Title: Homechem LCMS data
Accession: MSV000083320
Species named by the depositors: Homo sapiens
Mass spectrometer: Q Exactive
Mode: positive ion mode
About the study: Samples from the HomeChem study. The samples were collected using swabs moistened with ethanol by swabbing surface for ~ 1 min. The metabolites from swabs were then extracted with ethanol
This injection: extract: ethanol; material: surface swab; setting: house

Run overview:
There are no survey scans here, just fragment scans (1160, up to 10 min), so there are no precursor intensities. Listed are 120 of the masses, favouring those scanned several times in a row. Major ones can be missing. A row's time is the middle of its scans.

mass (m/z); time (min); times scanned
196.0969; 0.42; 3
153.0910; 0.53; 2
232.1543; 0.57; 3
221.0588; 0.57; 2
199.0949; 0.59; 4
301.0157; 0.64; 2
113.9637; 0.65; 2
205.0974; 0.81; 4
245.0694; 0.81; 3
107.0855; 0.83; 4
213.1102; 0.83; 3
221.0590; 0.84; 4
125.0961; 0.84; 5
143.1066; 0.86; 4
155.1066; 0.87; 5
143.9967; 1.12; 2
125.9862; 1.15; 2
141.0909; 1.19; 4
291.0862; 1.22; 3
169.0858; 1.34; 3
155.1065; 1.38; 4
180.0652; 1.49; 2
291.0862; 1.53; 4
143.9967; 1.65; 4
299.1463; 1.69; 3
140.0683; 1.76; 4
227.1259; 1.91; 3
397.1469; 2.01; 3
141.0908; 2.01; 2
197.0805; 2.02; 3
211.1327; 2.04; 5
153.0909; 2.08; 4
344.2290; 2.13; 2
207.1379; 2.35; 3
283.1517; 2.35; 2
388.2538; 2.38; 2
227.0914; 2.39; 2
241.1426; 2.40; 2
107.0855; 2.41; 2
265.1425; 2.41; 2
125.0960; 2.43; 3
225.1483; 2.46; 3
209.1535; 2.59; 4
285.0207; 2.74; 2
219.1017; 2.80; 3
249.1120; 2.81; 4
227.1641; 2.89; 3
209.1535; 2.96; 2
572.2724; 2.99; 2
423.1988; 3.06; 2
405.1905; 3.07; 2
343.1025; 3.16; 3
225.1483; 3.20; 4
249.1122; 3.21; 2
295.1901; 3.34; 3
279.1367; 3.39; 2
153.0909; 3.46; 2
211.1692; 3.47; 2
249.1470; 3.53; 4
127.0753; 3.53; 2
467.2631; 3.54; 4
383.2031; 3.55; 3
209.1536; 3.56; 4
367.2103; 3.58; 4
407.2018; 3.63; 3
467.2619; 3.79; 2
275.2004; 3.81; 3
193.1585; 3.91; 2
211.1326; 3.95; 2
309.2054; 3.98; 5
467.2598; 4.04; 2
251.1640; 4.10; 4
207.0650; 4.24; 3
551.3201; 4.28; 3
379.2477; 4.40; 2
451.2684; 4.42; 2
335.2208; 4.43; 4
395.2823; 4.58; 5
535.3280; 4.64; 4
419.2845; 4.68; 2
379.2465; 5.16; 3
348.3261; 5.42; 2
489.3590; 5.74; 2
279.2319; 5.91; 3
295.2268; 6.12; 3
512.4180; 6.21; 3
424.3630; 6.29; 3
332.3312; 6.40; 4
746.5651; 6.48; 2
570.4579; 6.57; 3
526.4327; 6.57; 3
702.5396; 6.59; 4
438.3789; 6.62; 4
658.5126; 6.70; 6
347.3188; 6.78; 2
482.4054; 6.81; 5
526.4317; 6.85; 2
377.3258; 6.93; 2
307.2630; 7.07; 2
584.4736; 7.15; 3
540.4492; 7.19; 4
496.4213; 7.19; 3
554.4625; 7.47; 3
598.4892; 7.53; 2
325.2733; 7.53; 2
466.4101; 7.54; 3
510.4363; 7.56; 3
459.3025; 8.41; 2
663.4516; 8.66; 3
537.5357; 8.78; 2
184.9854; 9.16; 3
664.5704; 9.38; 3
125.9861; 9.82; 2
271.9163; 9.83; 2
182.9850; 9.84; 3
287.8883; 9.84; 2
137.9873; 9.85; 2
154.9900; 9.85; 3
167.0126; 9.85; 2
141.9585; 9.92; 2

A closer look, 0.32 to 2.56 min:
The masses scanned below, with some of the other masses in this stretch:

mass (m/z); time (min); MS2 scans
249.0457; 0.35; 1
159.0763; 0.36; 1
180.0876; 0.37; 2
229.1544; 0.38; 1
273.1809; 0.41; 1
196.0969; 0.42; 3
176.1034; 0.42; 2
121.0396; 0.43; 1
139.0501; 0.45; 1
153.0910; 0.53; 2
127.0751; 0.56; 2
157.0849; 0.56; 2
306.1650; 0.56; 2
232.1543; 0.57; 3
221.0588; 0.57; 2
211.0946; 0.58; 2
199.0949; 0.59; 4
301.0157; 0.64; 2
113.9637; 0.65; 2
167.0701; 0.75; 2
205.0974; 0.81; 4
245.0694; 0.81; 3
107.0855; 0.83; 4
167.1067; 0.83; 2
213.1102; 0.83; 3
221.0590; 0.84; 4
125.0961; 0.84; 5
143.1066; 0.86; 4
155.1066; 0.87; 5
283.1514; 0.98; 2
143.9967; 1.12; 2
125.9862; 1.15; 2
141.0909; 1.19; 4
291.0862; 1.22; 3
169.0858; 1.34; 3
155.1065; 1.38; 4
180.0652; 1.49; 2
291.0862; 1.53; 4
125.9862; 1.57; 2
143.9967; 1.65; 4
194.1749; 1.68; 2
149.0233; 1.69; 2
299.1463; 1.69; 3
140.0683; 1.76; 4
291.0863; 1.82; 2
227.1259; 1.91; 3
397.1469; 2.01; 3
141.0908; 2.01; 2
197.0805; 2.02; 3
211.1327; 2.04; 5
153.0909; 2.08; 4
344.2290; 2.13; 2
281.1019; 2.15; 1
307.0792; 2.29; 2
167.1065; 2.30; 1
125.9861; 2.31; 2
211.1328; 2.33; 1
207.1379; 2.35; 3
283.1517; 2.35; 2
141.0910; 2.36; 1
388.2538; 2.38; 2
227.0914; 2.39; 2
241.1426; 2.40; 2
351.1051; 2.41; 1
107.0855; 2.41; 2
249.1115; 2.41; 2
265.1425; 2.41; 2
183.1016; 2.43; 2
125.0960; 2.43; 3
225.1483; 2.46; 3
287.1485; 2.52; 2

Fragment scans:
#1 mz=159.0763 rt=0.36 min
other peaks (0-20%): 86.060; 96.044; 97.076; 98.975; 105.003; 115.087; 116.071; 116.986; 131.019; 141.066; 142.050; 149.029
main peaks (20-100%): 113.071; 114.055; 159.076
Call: Ion formula C6H11N2O3+; adduct and structure open. Confidence 1.00.
Fragment ions:
  159.076 = precursor
  116.071 = C5H10NO2+ loss of HNCO
  115.087 = C5H11N2O+ loss of CO2
  114.055 = C5H8NO2+ loss of CH3NO
  113.071 = C5H9N2O+ loss of CH2O2
  86.060 = C4H8NO+ loss of C2H3NO2

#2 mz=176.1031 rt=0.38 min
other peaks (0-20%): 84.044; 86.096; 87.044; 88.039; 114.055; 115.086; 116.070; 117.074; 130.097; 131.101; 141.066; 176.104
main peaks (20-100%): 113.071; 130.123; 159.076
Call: [M+H]+ of C6H13N3O3; best candidate, uncertain: Citrulline, NC(=O)NCCCC(N)C(=O)O. Confidence 0.64.
Possible structures for C6H13N3O3 [M+H]+ (probability):
  Citrulline, NC(=O)NCCCC(N)C(=O)O 64%
  other 36%
Fragment ions:
  176.104 = precursor
  159.076 = C6H11N2O3+ loss of NH3
  116.070 = C5H10NO2+ loss of CH4N2O
  115.086 = C5H11N2O+ loss of CH3NO2
  114.055 = C5H8NO2+ loss of CH6N2O
  113.071 = C5H9N2O+ loss of CH5NO2
  86.096 = C5H12N+ loss of CH2N2O3

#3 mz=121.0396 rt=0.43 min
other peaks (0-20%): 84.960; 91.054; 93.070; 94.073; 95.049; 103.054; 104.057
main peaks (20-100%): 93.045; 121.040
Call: Ion formula C6H5N2O+; adduct and structure open. This ion alone may not settle the call. Confidence 0.98.
Fragment ions:
  121.040 = precursor
  93.045 = C5H5N2+ loss of CO

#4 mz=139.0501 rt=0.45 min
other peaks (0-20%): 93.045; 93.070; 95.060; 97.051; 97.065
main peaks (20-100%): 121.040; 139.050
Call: Likely Urocanic acid, O=C(O)C=Cc1cnc[nH]1 (C6H6N2O2, [M+H]+). Confidence 0.80. Likely class: Azoles.
Possible structures for C6H6N2O2 [M+H]+ (probability):
  Urocanic acid, O=C(O)C=Cc1cnc[nH]1 80%
  other 20%
Fragment ions:
  139.050 = precursor
  121.040 = C6H5N2O+ loss of H2O
  95.060 = C5H7N2+ loss of CO2
  93.045 = C5H5N2+ loss of CH2O2

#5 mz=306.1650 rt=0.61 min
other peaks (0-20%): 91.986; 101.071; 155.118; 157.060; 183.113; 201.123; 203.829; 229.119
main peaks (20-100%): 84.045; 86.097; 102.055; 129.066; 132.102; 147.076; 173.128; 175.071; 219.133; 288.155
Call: Likely formula C12H23N3O6 ([M+H]+, ion C12H24N3O6+). Confidence 0.99. Likely class: Polypeptides.
Possible structures for C12H23N3O6 [M+H]+ (probability):
  Ser-Ser-Leu, CC(C)CC(NC(=O)C(CO)NC(=O)C(N)CO)C(=O)O 49%
  Ser-Ser-Ile, CCC(C)C(NC(=O)C(CO)NC(=O)C(N)CO)C(=O)O 10%
  other 41%
Fragment ions:
  288.155 = C12H22N3O5+ loss of H2O
  229.119 = C10H17N2O4+ loss of C2H7NO2
  219.133 = C9H19N2O4+ loss of C3H5NO2
  201.123 = C9H17N2O3+ loss of C3H7NO3
  183.113 = C9H15N2O2+ loss of C3H9NO4
  175.071 = C6H11N2O4+ loss of C6H13NO2
  173.128 = C8H17N2O2+ loss of C4H7NO4
  157.060 = C6H9N2O3+ loss of C6H15NO3
  155.118 = C8H15N2O+ loss of C4H9NO5
  147.076 = C5H11N2O3+ loss of C7H13NO3
  132.102 = C6H14NO2+ loss of C6H10N2O4
  129.066 = C5H9N2O2+ loss of C7H15NO4
  102.055 = C4H8NO2+
  101.071 = C4H9N2O+
  86.097 = C5H12N+
  84.045 = C4H6NO+

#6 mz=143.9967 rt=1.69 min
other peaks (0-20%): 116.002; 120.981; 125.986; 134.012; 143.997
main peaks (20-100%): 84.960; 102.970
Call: Probably not a sample metabolite as such: calcium adduct ion, CaC4H5N2Na+. Confidence 0.80.

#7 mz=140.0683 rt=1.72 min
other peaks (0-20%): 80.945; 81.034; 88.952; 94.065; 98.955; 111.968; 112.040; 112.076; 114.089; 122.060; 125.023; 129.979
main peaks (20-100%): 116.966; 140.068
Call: Likely inorganic or metal-containing ion. This scan alone may not settle the call. Confidence 0.78.

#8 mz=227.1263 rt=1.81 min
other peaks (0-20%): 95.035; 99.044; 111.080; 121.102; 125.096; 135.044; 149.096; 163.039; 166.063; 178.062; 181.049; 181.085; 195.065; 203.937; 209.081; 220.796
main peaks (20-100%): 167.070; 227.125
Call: Precursor loses C2H6O to 181.085. By mass alone: 149.096 C10H13O+, 125.096 C8H13O+, 121.102 C9H13+, 111.080 C7H11O+, 99.044 C5H7O2+, 95.035 C3H3N4+.

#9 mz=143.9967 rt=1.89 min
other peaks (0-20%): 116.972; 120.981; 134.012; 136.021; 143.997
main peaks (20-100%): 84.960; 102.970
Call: Probably not a sample metabolite as such: calcium adduct ion, CaC4H5N2Na+. Confidence 0.80.

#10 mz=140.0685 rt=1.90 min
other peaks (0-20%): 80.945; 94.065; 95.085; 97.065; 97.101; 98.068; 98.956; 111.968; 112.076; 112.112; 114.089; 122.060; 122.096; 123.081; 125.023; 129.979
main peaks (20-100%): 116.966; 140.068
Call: Likely inorganic or metal-containing ion. This scan alone may not settle the call. Confidence 0.78.

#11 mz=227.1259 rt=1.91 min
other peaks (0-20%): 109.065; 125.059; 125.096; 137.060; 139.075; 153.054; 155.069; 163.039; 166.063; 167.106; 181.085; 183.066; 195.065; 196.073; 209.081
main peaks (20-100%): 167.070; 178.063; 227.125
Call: By mass alone: 125.096 C8H13O+, 125.059 C7H9O2+, 109.065 C7H9O+.

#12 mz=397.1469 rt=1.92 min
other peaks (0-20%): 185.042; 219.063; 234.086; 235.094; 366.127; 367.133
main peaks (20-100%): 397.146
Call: Tentatively Dihydrosyringin, COc1cc(CCCO)cc(OC)c1OC1OC(CO)C(O)C(O)C1O or a related isomer (C17H26O9, [M+Na]+). Confidence 0.54. Likely class: Organooxygen compounds.
Fragment ions:
  397.146 = precursor
  235.094 = C11H16NaO4+ loss of C6H10O5
  234.086 = C11H15NaO4+•
  219.063 = C10H12NaO4+ loss of C7H14O5
  185.042 = C6H10NaO5+

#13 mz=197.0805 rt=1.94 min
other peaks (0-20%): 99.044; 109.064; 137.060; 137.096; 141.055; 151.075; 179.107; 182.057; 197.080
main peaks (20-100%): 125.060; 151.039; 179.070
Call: [M+H]+ of C10H12O4; best candidate, uncertain: beta-Hydroxypropiovanillone, COc1cc(C(=O)CCO)ccc1O. Confidence 0.59. Likely class: Organooxygen compounds.
Possible structures for C10H12O4 [M+H]+ (probability):
  beta-Hydroxypropiovanillone, COc1cc(C(=O)CCO)ccc1O 59%
  3-hydroxy-1-(3-hydroxy-4-methoxyphenyl)propan-1-one, COc1ccc(C(=O)CCO)cc1O 3%
  other 38%
Fragment ions:
  197.080 = precursor
  182.057 = C9H10O4+•
  179.070 = C10H11O3+ loss of H2O
  151.039 = C8H7O3+ loss of C2H6O
  137.060 = C8H9O2+ loss of C2H4O2
  125.060 = C7H9O2+ loss of C3H4O2

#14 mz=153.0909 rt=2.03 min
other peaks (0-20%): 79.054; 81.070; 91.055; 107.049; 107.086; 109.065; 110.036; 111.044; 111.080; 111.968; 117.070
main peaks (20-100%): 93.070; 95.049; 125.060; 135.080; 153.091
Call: Ion formula C9H13O2+; adduct and structure open. Confidence 1.00.
Fragment ions:
  153.091 = precursor
  135.080 = C9H11O+ loss of H2O
  125.060 = C7H9O2+ loss of C2H4
  111.080 = C7H11O+ loss of C2H2O
  111.044 = C6H7O2+ loss of C3H6
  109.065 = C7H9O+ loss of C2H4O
  107.086 = C8H11+ loss of CH2O2
  95.049 = C6H7O+ loss of C3H6O
  93.070 = C7H9+ loss of C2H4O2
  79.054 = C6H7+ loss of C3H6O2

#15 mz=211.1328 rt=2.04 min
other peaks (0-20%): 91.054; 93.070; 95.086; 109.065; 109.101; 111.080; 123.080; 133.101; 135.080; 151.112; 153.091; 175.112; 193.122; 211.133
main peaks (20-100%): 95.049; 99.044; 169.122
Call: Ion formula C12H19O3+; adduct and structure open. Confidence 1.00.
Fragment ions:
  211.133 = precursor
  169.122 = C10H17O2+ loss of C2H2O
  153.091 = C9H13O2+ loss of C3H6O
  151.112 = C10H15O+ loss of C2H4O2
  135.080 = C9H11O+ loss of C3H8O2
  133.101 = C10H13+ loss of C2H6O3
  109.065 = C7H9O+ loss of C5H10O2
  99.044 = C5H7O2+ loss of C7H12O
  95.049 = C6H7O+ loss of C6H12O2
  93.070 = C7H9+ loss of C5H10O3

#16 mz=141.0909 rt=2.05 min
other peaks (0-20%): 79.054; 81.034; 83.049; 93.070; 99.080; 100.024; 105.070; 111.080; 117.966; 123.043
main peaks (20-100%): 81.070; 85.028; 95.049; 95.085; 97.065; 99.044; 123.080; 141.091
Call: Ion formula C8H13O2+; adduct and structure open. Confidence 1.00.
Fragment ions:
  141.091 = precursor
  123.080 = C8H11O+ loss of H2O
  111.080 = C7H11O+ loss of CH2O
  105.070 = C8H9+ loss of 2 H2O
  99.080 = C6H11O+ loss of C2H2O
  99.044 = C5H7O2+ loss of C3H6
  97.065 = C6H9O+ loss of C2H4O
  95.085 = C7H11+ loss of CH2O2
  95.049 = C6H7O+ loss of C2H6O
  93.070 = C7H9+ loss of CH4O2
  85.028 = C4H5O2+ loss of C4H8
  83.049 = C5H7O+ loss of C3H6O
  81.070 = C6H9+ loss of C2H4O2
  81.034 = C5H5O+ loss of C3H8O
  79.054 = C6H7+ loss of C2H6O2

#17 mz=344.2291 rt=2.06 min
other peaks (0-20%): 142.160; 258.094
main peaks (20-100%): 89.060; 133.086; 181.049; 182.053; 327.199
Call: heptaethylene glycol, OCCOCCOCCOCCOCCOCCOCCO; C14H30O8, [M+NH4]+. No standard was run. Confidence 0.91. Likely class: Organooxygen compounds.
Possible structures for C14H30O8 [M+NH4]+ (probability):
  heptaethylene glycol, OCCOCCOCCOCCOCCOCCOCCO 91%
  other 9%
Fragment ions:
  133.086 = C6H13O3+ (*CCOCCOCCO)
  89.060 = C4H9O2+ (*CCOCCO)

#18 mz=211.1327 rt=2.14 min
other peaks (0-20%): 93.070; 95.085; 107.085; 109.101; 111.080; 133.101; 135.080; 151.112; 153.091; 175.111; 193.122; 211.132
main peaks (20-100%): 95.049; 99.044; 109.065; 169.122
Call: Ion formula C12H19O3+; adduct and structure open. Confidence 1.00.
Fragment ions:
  211.132 = precursor
  169.122 = C10H17O2+ loss of C2H2O
  153.091 = C9H13O2+ loss of C3H6O
  151.112 = C10H15O+ loss of C2H4O2
  135.080 = C9H11O+ loss of C3H8O2
  133.101 = C10H13+ loss of C2H6O3
  109.065 = C7H9O+ loss of C5H10O2
  99.044 = C5H7O2+ loss of C7H12O
  95.049 = C6H7O+ loss of C6H12O2
  93.070 = C7H9+ loss of C5H10O3

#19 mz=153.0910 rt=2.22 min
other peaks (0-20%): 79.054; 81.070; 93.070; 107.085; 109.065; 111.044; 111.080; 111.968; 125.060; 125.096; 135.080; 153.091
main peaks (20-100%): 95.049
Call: Ion formula C9H13O2+; adduct and structure open. Confidence 1.00.
Fragment ions:
  153.091 = precursor
  135.080 = C9H11O+ loss of H2O
  125.096 = C8H13O+ loss of CO
  125.060 = C7H9O2+ loss of C2H4
  111.080 = C7H11O+ loss of C2H2O
  111.044 = C6H7O2+ loss of C3H6
  109.065 = C7H9O+ loss of C2H4O
  107.085 = C8H11+ loss of CH2O2
  95.049 = C6H7O+ loss of C3H6O
  93.070 = C7H9+ loss of C2H4O2
  79.054 = C6H7+ loss of C3H6O2

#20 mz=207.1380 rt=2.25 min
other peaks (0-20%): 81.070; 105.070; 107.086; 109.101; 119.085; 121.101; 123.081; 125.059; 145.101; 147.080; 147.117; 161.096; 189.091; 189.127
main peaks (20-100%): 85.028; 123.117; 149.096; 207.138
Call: Ion formula C13H19O2+; adduct and structure open. Confidence 0.99.
Fragment ions:
  207.138 = precursor
  189.127 = C13H17O+ loss of H2O
  161.096 = C11H13O+ loss of C2H6O
  149.096 = C10H13O+ loss of C3H6O
  147.117 = C11H15+ loss of C2H4O2
  147.080 = C10H11O+ loss of C3H8O
  145.101 = C11H13+ loss of C2H6O2
  125.059 = C7H9O2+ loss of C6H10
  123.117 = C9H15+ loss of C4H4O2
  123.081 = C8H11O+ loss of C5H8O
  121.101 = C9H13+ loss of C4H6O2
  119.085 = C9H11+ loss of C4H8O2
  109.101 = C8H13+ loss of C5H6O2
  107.086 = C8H11+ loss of C5H8O2
  105.070 = C8H9+ loss of C5H10O2
  85.028 = C4H5O2+ loss of C9H14
  81.070 = C6H9+ loss of C7H10O2

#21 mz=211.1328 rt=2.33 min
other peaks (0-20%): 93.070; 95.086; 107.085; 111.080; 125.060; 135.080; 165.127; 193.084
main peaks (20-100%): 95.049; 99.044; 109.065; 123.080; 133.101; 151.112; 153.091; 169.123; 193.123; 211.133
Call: Ion formula C12H19O3+; adduct and structure open. Confidence 1.00.
Fragment ions:
  211.133 = precursor
  193.123 = C12H17O2+ loss of H2O
  169.123 = C10H17O2+ loss of C2H2O
  165.127 = C11H17O+ loss of CH2O2
  153.091 = C9H13O2+ loss of C3H6O
  151.112 = C10H15O+ loss of C2H4O2
  135.080 = C9H11O+ loss of C3H8O2
  133.101 = C10H13+ loss of C2H6O3
  125.060 = C7H9O2+ loss of C5H10O
  123.080 = C8H11O+ loss of C4H8O2
  111.080 = C7H11O+ loss of C5H8O2
  109.065 = C7H9O+ loss of C5H10O2
  107.085 = C8H11+ loss of C4H8O3
  99.044 = C5H7O2+ loss of C7H12O
  95.086 = C7H11+ loss of C5H8O3
  95.049 = C6H7O+ loss of C6H12O2
  93.070 = C7H9+ loss of C5H10O3

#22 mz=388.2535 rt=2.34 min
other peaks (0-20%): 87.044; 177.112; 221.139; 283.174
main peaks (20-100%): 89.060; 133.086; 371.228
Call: Octaethylene glycol, OCCOCCOCCOCCOCCOCCOCCOCCO; C16H34O9, [M+NH4]+. No standard was run. Confidence 0.91. Likely class: Organooxygen compounds.
Possible structures for C16H34O9 [M+NH4]+ (probability):
  Octaethylene glycol, OCCOCCOCCOCCOCCOCCOCCOCCO 91%
  other 9%
Fragment ions:
  371.228 = C16H35O9+ loss of NH3
  177.112 = C8H17O4+ (*CCOCCOCCOCCO)
  133.086 = C6H13O3+ (*CCOCCOCCO)
  89.060 = C4H9O2+ (*CCOCCO)

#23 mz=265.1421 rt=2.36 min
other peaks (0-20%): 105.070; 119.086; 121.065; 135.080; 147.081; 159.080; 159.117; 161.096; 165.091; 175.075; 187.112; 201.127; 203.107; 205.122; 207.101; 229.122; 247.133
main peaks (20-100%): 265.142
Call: Ion formula C15H21O4+; adduct and structure open. Confidence 1.00.
Fragment ions:
  265.142 = precursor
  247.133 = C15H19O3+ loss of H2O
  229.122 = C15H17O2+ loss of 2 H2O
  207.101 = C12H15O3+ loss of C3H6O
  205.122 = C13H17O2+ loss of C2H4O2
  203.107 = C13H15O2+ loss of C2H6O2
  201.127 = C14H17O+ loss of CH2O2 + H2O
  187.112 = C13H15O+ loss of C2H6O3
  175.075 = C11H11O2+ loss of C4H10O2
  165.091 = C10H13O2+ loss of C5H8O2
  161.096 = C11H13O+ loss of C4H8O3
  159.117 = C12H15+ loss of C3H6O4
  159.080 = C11H11O+ loss of C4H10O3
  147.081 = C10H11O+ loss of C5H10O3
  135.080 = C9H11O+ loss of C6H10O3
  121.065 = C8H9O+ loss of C7H12O3
  119.086 = C9H11+ loss of C6H10O4
  105.070 = C8H9+ loss of C7H12O4

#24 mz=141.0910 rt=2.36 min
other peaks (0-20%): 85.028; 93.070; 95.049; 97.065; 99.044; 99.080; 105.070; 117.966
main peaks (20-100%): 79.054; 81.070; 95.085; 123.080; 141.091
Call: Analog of Terrein (CC=CC1=CC(=O)C(O)C1O); mass difference -13.9793, +H2 -O. (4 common, 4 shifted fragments) Formula C8H12O2, [M+H]+. Reads as a carbonyl reduced to CH2. The formula is firmer than the structure.
Fragment ions:
  141.091 = precursor
  123.080 = C8H11O+ loss of H2O
  105.070 = C8H9+ loss of 2 H2O
  97.065 = C6H9O+ loss of C2H4O
  95.085 = C7H11+ loss of CH2O2
  95.049 = C6H7O+ loss of C2H6O
  93.070 = C7H9+ loss of CH4O2
  81.070 = C6H9+ loss of C2H4O2
  79.054 = C6H7+ loss of C2H6O2

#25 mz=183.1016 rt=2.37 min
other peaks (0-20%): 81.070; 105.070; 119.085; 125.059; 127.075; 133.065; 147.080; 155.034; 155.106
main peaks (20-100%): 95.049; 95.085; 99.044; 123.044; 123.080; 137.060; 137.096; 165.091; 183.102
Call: Ion formula C10H15O3+; adduct and structure open. Confidence 1.00.
Fragment ions:
  183.102 = precursor
  165.091 = C10H13O2+ loss of H2O
  155.106 = C9H15O2+ loss of CO
  147.080 = C10H11O+ loss of 2 H2O
  137.096 = C9H13O+ loss of CH2O2
  137.060 = C8H9O2+ loss of C2H6O
  133.065 = C9H9O+
  127.075 = C7H11O2+ loss of C3H4O
  125.059 = C7H9O2+ loss of C3H6O
  123.080 = C8H11O+ loss of C2H4O2
  123.044 = C7H7O2+ loss of C3H8O
  119.085 = C9H11+ loss of CH2O2 + H2O
  105.070 = C8H9+ loss of C2H6O3
  99.044 = C5H7O2+ loss of C5H8O
  95.085 = C7H11+ loss of C3H4O3
  95.049 = C6H7O+ loss of C4H8O2
  81.070 = C6H9+ loss of C4H6O3

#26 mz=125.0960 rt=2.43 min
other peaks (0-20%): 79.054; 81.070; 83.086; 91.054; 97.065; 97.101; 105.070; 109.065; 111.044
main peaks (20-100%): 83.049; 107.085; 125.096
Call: Ion formula C8H13O+; adduct and structure open. Confidence 1.00. Likely class: Organooxygen compounds.
Fragment ions:
  125.096 = precursor
  109.065 = C7H9O+ loss of CH4
  107.085 = C8H11+ loss of H2O
  97.065 = C6H9O+ loss of C2H4
  91.054 = C7H7+
  83.049 = C5H7O+ loss of C3H6
  81.070 = C6H9+ loss of C2H4O
  79.054 = C6H7+ loss of C2H6O

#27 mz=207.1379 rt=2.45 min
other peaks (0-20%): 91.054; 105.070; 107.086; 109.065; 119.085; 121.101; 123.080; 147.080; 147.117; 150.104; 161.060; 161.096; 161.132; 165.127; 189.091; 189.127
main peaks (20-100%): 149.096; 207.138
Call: Ion formula C13H19O2+; adduct and structure open. Confidence 1.00.
Fragment ions:
  207.138 = precursor
  189.127 = C13H17O+ loss of H2O
  165.127 = C11H17O+ loss of C2H2O
  161.132 = C12H17+ loss of CH2O2
  161.096 = C11H13O+ loss of C2H6O
  149.096 = C10H13O+ loss of C3H6O
  147.117 = C11H15+ loss of C2H4O2
  147.080 = C10H11O+ loss of C3H8O
  123.080 = C8H11O+ loss of C5H8O
  121.101 = C9H13+ loss of C4H6O2
  119.085 = C9H11+ loss of C4H8O2
  109.065 = C7H9O+ loss of C6H10O
  107.086 = C8H11+ loss of C5H8O2
  105.070 = C8H9+ loss of C5H10O2
  91.054 = C7H7+ loss of C6H12O2

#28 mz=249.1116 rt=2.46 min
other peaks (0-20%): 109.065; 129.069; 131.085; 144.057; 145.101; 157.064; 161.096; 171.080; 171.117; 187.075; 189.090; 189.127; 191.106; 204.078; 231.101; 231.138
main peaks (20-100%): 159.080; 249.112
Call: Ion formula C14H17O4+; adduct and structure open. Confidence 1.00.
Fragment ions:
  249.112 = precursor
  231.101 = C14H15O3+ loss of H2O
  204.078 = C12H12O3+•
  191.106 = C12H15O2+ loss of C2H2O2
  189.090 = C12H13O2+ loss of C2H4O2
  187.075 = C12H11O2+ loss of C2H6O2
  171.117 = C13H15+ loss of CH2O4
  171.080 = C12H11O+ loss of C2H6O3
  161.096 = C11H13O+ loss of C3H4O3
  159.080 = C11H11O+ loss of C3H6O3
  157.064 = C11H9O+ loss of C3H8O3
  145.101 = C11H13+ loss of C3H4O4
  144.057 = C10H8O+•
  131.085 = C10H11+ loss of C4H6O4
  129.069 = C10H9+ loss of C4H8O4
  109.065 = C7H9O+ loss of C7H8O3

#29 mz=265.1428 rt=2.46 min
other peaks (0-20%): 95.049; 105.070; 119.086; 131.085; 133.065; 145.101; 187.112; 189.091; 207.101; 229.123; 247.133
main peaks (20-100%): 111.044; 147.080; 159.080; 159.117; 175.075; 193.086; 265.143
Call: Ion formula C15H21O4+; adduct and structure open. Confidence 1.00.
Fragment ions:
  265.143 = precursor
  247.133 = C15H19O3+ loss of H2O
  229.123 = C15H17O2+ loss of 2 H2O
  207.101 = C12H15O3+ loss of C3H6O
  193.086 = C11H13O3+ loss of C4H8O
  189.091 = C12H13O2+ loss of C3H8O2
  187.112 = C13H15O+ loss of C2H6O3
  175.075 = C11H11O2+ loss of C4H10O2
  159.117 = C12H15+ loss of C3H6O4
  159.080 = C11H11O+ loss of C4H10O3
  147.080 = C10H11O+ loss of C5H10O3
  145.101 = C11H13+ loss of C4H8O4
  133.065 = C9H9O+ loss of C6H12O3
  131.085 = C10H11+ loss of C5H10O4
  119.086 = C9H11+ loss of C6H10O4
  111.044 = C6H7O2+ loss of C9H14O2
  105.070 = C8H9+ loss of C7H12O4
  95.049 = C6H7O+ loss of C9H14O3

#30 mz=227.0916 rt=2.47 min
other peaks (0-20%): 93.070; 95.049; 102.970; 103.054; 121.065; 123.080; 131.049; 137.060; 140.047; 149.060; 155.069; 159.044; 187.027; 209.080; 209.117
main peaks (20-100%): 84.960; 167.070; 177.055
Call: Likely formula C11H14O5 ([M+H]+, ion C11H15O5+). Confidence 0.95.
Fragment ions:
  209.080 = C11H13O4+ loss of H2O
  177.055 = C10H9O3+
  167.070 = C9H11O3+ loss of C2H4O2
  149.060 = C9H9O2+ loss of C2H6O3
  137.060 = C8H9O2+ loss of C3H6O3
  131.049 = C9H7O+
  123.080 = C8H11O+ loss of C3H4O4
  121.065 = C8H9O+ loss of C3H6O4

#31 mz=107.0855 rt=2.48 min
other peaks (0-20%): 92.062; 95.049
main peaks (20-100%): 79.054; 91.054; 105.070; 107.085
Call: Ion formula C8H11+; adduct and structure open. Confidence 1.00.
Fragment ions:
  107.085 = precursor
  91.054 = C7H7+ loss of CH4
  79.054 = C6H7+ loss of C2H4

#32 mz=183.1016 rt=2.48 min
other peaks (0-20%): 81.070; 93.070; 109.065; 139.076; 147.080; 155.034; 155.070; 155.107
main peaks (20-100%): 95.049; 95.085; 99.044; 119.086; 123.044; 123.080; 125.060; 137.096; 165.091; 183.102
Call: Ion formula C10H15O3+; adduct and structure open. Confidence 1.00.
Fragment ions:
  183.102 = precursor
  165.091 = C10H13O2+ loss of H2O
  155.107 = C9H15O2+ loss of CO
  155.070 = C8H11O3+ loss of C2H4
  147.080 = C10H11O+ loss of 2 H2O
  139.076 = C8H11O2+ loss of C2H4O
  137.096 = C9H13O+ loss of CH2O2
  125.060 = C7H9O2+ loss of C3H6O
  123.080 = C8H11O+ loss of C2H4O2
  123.044 = C7H7O2+ loss of C3H8O
  119.086 = C9H11+ loss of CH2O2 + H2O
  109.065 = C7H9O+ loss of C3H6O2
  99.044 = C5H7O2+ loss of C5H8O
  95.085 = C7H11+ loss of C3H4O3
  95.049 = C6H7O+ loss of C4H8O2
  93.070 = C7H9+ loss of C3H6O3
  81.070 = C6H9+ loss of C4H6O3

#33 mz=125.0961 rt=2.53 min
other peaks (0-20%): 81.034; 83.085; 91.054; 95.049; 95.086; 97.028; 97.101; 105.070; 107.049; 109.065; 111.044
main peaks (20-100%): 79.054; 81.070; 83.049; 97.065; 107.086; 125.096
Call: Ion formula C8H13O+; adduct and structure open. Confidence 1.00. Likely class: Organooxygen compounds.
Fragment ions:
  125.096 = precursor
  109.065 = C7H9O+ loss of CH4
  107.086 = C8H11+ loss of H2O
  97.101 = C7H13+ loss of CO
  97.065 = C6H9O+ loss of C2H4
  95.086 = C7H11+ loss of CH2O
  95.049 = C6H7O+ loss of C2H6
  91.054 = C7H7+
  83.085 = C6H11+ loss of C2H2O
  83.049 = C5H7O+ loss of C3H6
  81.070 = C6H9+ loss of C2H4O
  81.034 = C5H5O+ loss of C3H8
  79.054 = C6H7+ loss of C2H6O

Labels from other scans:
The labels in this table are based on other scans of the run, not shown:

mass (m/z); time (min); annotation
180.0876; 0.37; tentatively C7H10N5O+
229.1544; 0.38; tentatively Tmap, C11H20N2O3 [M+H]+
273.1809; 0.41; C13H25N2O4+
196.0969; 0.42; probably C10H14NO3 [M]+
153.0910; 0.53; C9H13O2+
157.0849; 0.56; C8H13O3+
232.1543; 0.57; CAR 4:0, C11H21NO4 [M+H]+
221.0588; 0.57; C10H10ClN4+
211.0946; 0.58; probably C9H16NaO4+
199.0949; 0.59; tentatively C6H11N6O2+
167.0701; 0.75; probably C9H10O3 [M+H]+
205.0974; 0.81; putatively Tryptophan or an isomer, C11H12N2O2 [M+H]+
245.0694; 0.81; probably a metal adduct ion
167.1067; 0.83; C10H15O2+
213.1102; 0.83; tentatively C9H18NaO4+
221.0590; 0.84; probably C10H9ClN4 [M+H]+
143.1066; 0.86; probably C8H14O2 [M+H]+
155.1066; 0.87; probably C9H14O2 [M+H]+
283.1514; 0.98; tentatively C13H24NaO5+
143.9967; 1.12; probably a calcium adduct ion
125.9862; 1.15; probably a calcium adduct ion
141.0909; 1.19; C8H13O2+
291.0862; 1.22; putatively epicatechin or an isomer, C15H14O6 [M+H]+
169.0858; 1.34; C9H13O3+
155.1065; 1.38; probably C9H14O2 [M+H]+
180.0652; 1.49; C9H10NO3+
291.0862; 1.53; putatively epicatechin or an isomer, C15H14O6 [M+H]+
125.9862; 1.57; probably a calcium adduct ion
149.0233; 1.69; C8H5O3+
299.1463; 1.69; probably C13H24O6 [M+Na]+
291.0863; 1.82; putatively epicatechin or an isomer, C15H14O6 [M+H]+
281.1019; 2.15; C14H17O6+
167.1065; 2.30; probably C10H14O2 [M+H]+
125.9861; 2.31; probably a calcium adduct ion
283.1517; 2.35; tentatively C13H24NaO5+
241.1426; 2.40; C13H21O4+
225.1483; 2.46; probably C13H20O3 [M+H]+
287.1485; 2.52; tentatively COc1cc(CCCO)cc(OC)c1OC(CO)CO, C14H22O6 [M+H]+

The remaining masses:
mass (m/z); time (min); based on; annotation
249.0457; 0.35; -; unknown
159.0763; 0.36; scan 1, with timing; probably [M+H-NH3]+ of the molecule that gives 176.1034 (tentatively Citrulline)
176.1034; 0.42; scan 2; tentatively Citrulline, C6H13N3O3 [M+H]+
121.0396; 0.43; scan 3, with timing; probably [M+H-H2O]+ of the molecule that gives 139.0501 (likely Urocanic acid)
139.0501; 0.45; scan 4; likely Urocanic acid, C6H6N2O2 [M+H]+
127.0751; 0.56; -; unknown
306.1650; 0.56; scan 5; probably C12H23N3O6 [M+H]+
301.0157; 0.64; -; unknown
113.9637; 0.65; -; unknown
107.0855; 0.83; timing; probably [M+H-2H2O]+ of the molecule that gives 143.1066 (C8H14O2)
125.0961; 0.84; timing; probably [M+H-H2O]+ of the molecule that gives 143.1066 (C8H14O2)
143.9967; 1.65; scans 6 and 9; probably a calcium adduct ion
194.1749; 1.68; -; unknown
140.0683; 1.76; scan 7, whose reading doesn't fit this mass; unknown
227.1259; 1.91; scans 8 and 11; unknown
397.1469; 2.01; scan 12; tentatively Dihydrosyringin or an isomer, C17H26O9 [M+Na]+
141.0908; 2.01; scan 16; C8H13O2+
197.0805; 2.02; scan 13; tentatively beta-Hydroxypropiovanillone, C10H12O4 [M+H]+
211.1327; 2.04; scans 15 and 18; C12H19O3+
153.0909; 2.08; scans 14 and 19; C9H13O2+
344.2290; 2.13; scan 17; heptaethylene glycol, C14H30O8 [M+NH4]+, usually a lab contaminant
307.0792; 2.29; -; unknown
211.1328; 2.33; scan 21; C12H19O3+
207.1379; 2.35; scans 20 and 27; C13H19O2+
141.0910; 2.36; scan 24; probably C8H12O2 [M+H]+
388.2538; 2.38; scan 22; Octaethylene glycol, C16H34O9 [M+NH4]+, usually a lab contaminant
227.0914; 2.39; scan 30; probably C11H14O5 [M+H]+
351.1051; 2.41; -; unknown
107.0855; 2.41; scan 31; C8H11+
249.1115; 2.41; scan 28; C14H17O4+
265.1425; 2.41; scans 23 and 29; C15H21O4+
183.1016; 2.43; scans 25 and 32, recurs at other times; C10H15O3+ (perhaps background, or a peak's tail)
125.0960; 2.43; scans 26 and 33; C8H13O+

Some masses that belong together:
- At 0.42 min, 2 masses probably come from one molecule, tentatively Citrulline (C6H13N3O3): 176.1034 [M+H]+ and 159.0763 [M+H-NH3]+.
- At 0.45 min, 2 masses probably come from one molecule, likely Urocanic acid (C6H6N2O2): 139.0501 [M+H]+ and 121.0396 [M+H-H2O]+.
- At 0.86 min, 3 masses probably come from one molecule, C8H14O2: 143.1066 [M+H]+, 125.0961 [M+H-H2O]+ and 107.0855 [M+H-2H2O]+.